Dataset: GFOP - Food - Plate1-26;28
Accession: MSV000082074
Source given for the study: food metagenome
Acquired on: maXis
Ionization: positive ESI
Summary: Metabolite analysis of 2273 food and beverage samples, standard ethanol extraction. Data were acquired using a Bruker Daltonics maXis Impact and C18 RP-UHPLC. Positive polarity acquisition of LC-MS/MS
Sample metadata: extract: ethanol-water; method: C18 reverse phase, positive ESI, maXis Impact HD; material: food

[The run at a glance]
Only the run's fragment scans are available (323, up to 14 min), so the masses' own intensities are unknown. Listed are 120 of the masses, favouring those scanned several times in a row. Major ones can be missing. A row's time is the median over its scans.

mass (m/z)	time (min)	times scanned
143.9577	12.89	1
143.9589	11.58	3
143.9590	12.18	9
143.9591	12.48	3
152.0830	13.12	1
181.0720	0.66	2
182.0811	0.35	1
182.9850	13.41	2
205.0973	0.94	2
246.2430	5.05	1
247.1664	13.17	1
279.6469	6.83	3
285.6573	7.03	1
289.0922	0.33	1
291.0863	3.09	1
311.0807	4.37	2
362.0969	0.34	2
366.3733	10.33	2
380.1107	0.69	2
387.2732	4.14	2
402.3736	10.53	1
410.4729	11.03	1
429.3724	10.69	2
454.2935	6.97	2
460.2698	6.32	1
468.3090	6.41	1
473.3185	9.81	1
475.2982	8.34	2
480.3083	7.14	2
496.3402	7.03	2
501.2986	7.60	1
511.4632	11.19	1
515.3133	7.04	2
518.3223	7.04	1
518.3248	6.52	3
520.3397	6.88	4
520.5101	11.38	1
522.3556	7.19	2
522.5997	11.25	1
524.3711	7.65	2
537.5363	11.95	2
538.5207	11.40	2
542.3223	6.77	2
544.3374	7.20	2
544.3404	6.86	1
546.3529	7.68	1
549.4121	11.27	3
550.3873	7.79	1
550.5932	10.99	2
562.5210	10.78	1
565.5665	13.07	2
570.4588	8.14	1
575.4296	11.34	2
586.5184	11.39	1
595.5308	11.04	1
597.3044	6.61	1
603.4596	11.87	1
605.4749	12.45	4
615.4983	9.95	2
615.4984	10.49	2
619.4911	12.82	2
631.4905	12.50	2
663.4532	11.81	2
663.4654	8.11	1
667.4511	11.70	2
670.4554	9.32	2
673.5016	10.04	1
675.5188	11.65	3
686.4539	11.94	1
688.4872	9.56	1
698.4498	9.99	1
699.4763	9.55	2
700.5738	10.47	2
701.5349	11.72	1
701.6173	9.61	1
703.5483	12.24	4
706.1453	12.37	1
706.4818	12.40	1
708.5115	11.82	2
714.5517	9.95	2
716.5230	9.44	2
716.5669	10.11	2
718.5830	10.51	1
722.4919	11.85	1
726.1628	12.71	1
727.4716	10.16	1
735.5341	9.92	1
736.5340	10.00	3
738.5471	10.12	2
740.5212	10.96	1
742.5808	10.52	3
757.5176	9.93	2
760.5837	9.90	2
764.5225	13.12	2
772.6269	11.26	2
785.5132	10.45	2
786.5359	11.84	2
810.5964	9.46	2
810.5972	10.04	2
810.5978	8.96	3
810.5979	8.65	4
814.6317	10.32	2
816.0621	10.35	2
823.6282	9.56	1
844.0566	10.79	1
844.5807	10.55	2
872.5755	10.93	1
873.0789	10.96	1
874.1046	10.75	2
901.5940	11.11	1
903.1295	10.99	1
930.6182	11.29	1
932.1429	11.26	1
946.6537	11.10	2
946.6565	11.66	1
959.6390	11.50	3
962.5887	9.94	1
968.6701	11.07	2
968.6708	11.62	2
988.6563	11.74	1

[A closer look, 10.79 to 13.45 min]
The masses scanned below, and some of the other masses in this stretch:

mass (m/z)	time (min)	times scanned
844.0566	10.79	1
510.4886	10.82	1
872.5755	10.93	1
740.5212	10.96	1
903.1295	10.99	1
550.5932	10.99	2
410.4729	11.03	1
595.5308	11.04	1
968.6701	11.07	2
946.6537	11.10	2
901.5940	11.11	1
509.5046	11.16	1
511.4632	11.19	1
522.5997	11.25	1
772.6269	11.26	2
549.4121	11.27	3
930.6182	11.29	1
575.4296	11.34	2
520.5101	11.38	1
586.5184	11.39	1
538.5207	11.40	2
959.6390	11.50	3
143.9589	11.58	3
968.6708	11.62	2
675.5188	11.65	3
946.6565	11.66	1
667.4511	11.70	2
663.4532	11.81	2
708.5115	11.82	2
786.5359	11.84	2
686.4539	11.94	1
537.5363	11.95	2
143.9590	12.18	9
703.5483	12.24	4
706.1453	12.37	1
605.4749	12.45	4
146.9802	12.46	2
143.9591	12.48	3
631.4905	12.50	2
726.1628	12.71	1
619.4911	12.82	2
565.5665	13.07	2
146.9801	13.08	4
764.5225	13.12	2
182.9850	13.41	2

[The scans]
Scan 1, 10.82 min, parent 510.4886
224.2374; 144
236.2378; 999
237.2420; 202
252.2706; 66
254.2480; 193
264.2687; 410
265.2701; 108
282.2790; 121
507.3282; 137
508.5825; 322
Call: Lipid: Cer 32:1;O2 (C32H63NO3, [M+H]+).
Assigned peaks:
224.2374 C15H30N+
236.2378 C16H30N+
254.2480 C16H32NO+
264.2687 C18H34N+
282.2790 C18H36NO+

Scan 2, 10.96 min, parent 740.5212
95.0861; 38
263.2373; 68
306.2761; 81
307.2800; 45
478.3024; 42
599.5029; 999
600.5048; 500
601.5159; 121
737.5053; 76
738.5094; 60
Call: PE 36:4, C41H74NO8P, [M+H]+; phosphatidylethanolamine by its class-specific fragments.
Assigned peaks:
263.2373 C18H31O+
599.5029 C39H67O4+

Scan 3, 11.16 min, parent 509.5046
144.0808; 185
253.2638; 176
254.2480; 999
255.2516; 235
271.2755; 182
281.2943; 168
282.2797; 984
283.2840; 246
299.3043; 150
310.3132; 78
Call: C32H65N2O2+; most likely C32H64N2O2 as [M+H]+. No structure assigned. Likely class: Fatty Acyls.
Assigned peaks:
253.2638 C16H33N2+
254.2480 C16H32NO+
271.2755 C16H35N2O+
281.2943 C18H37N2+
282.2797 C18H36NO+
Chance of each structure for C32H64N2O2 [M+H]+:
N-[2-(tetradecanoylamino)ethyl]hexadecanamide, CCCCCCCCCCCCCCCC(=O)NCCNC(=O)CCCCCCCCCCCCC 50%
something else 50%

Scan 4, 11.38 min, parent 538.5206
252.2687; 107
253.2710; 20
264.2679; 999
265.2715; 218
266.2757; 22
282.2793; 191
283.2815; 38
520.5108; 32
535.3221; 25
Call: The fragments point to ceramide: Cer 18:1;O2/16:0, C34H67NO3, [M+H]+.
Assigned peaks:
252.2687 C17H34N+
264.2679 C18H34N+
282.2793 C18H36NO+

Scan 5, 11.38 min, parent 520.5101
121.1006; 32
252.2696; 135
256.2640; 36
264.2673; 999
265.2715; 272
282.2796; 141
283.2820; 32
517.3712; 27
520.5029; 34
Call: Comes out with scan 4, and together they fit one molecule, C34H67NO3, as [M+H]+ there and [M+H-H2O]+ here. Lipid: Cer 18:1;O2/16:0 (C34H67NO3, [M+H-H2O]+).
Assigned peaks:
252.2696 C17H34N+
282.2796 C18H36NO+

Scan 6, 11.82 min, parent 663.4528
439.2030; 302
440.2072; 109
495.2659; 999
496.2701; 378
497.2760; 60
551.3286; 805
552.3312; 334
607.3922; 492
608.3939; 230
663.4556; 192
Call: [M+H]+ of Tris(2,4-di-tert-butylphenyl)phosphate (C42H63O4P); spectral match. CC(C)(C)c1ccc(OP(=O)(Oc2ccc(C(C)(C)C)cc2C(C)(C)C)Oc2ccc(C(C)(C)C)cc2C(C)(C)C)c(C(C)(C)C)c1.
Assigned peaks:
439.2030 C26H32O4P+
495.2659 C30H40O4P+
551.3286 C34H48O4P+
607.3922 C38H56O4P+
663.4556 precursor

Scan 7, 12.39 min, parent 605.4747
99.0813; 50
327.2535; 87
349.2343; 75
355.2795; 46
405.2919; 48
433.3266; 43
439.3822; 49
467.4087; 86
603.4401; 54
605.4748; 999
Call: Tentative composition C35H66NaO6+.
Assigned peaks:
99.0813 C6H11O+
327.2535 C19H35O4+
349.2343 C19H34NaO4+
605.4748 precursor

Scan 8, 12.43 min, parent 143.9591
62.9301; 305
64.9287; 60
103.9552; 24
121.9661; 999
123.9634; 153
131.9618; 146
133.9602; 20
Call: Likely inorganic or metal-containing ion.

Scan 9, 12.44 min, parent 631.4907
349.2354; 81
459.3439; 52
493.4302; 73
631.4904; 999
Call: Tentative composition C37H68NaO6+.
Assigned peaks:
349.2354 C19H34NaO4+
459.3439 C27H48NaO4+
631.4904 precursor

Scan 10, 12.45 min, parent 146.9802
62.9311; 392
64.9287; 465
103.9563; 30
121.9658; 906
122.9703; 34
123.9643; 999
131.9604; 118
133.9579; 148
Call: Likely inorganic or metal-containing ion.

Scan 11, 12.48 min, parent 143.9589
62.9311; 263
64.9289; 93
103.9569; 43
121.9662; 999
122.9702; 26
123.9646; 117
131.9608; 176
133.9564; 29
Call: Likely inorganic or metal-containing ion.

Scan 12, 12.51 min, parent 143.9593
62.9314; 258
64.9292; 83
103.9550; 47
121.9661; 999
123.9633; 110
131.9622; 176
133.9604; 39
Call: Likely inorganic or metal-containing ion.

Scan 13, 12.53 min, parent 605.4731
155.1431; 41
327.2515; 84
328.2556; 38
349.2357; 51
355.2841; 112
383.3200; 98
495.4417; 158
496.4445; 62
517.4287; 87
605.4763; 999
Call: Tentative composition C35H66NaO6+.
Assigned peaks:
155.1431 C10H19O+
327.2515 C17H36NaO4+
349.2357 C19H34NaO4+
355.2841 C21H39O4+
495.4417 C31H59O4+
605.4763 precursor

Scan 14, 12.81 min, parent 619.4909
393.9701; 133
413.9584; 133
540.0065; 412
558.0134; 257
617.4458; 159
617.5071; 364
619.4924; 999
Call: Composition C36H68NaO6+; not identified further. This scan alone may not settle the call.

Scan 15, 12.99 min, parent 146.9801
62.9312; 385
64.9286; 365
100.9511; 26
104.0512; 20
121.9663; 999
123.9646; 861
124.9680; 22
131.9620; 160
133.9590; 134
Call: Likely inorganic or metal-containing ion.

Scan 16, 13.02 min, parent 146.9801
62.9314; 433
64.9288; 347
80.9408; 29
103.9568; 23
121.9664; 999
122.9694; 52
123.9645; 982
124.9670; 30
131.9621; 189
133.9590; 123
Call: Likely inorganic or metal-containing ion.

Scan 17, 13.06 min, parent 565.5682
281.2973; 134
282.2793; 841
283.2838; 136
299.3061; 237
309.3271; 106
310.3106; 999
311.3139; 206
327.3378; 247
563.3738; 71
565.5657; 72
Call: Tentatively N-[2-(hexadecanoylamino)ethyl]octadecanamide, CCCCCCCCCCCCCCCCCC(=O)NCCNC(=O)CCCCCCCCCCCCCCC or a related isomer (C36H72N2O2, [M+H]+). Likely class: Fatty Acyls.
Assigned peaks:
282.2793 C18H36NO+
299.3061 C18H39N2O+
309.3271 C20H41N2+
310.3106 C20H40NO+
327.3378 C20H43N2O+
565.5657 precursor

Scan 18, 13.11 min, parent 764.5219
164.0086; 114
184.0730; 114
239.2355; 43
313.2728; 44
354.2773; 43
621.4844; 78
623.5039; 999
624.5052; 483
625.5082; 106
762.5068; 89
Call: Composition C43H75NO8P+; not identified further.
Assigned peaks:
184.0730 C5H15NO4P+
313.2728 C19H37O3+
354.2773 C17H41NO4P+
621.4844 C34H70O7P+
623.5039 C41H67O4+

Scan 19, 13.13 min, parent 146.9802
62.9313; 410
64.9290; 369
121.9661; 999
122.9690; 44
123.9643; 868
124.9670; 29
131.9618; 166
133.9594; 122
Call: Likely inorganic or metal-containing ion.

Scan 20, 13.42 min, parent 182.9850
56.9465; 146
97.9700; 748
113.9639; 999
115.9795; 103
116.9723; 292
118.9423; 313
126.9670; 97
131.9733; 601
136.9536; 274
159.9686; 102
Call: Likely inorganic or metal-containing ion.

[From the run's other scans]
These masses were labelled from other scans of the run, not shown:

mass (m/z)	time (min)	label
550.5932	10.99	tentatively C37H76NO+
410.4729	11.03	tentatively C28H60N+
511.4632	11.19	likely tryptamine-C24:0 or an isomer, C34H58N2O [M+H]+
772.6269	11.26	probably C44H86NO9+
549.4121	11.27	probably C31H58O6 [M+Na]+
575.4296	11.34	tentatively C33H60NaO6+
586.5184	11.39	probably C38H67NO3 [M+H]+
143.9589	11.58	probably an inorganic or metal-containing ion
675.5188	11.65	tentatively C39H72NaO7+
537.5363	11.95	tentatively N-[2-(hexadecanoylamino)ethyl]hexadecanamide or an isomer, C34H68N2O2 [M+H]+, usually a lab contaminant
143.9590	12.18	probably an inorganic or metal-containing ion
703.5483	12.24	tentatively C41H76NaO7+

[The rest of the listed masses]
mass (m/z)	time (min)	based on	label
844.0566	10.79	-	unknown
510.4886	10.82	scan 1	Cer 32:1;O2, C32H63NO3 [M+H]+
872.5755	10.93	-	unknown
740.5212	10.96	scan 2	PE 36:4, C41H74NO8P [M+H]+
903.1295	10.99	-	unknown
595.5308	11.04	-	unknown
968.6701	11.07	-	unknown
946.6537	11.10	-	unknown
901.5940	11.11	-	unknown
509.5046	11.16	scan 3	probably C32H64N2O2 [M+H]+
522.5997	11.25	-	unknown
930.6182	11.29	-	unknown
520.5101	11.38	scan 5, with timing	probably [M+H-H2O]+ of the molecule that gives 538.5207 (Cer 18:1;O2/16:0)
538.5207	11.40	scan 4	Cer 18:1;O2/16:0, C34H67NO3 [M+H]+
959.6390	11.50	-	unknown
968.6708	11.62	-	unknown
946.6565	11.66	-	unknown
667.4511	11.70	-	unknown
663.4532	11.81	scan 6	putatively Tris(2,4-di-tert-butylphenyl)phosphate, C42H63O4P [M+H]+, usually a lab contaminant
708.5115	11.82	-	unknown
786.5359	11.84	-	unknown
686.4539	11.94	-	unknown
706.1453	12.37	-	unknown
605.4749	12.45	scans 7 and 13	tentatively C35H66NaO6+
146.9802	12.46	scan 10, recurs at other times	probably an inorganic or metal-containing ion (perhaps background, or a peak's tail)
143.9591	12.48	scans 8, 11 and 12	probably an inorganic or metal-containing ion
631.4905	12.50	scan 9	tentatively C37H68NaO6+
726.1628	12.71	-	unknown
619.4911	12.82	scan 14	probably C36H68NaO6+
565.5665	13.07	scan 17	tentatively N-[2-(hexadecanoylamino)ethyl]octadecanamide or an isomer, C36H72N2O2 [M+H]+, usually a lab contaminant
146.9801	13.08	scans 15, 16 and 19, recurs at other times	probably an inorganic or metal-containing ion (perhaps background, or a peak's tail)
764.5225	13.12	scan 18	C43H75NO8P+
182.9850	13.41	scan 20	probably an inorganic or metal-containing ion

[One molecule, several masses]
- At 11.40 min, 2 masses probably come from one molecule, Cer 18:1;O2/16:0 (C34H67NO3): 538.5207 [M+H]+ and 520.5101 [M+H-H2O]+.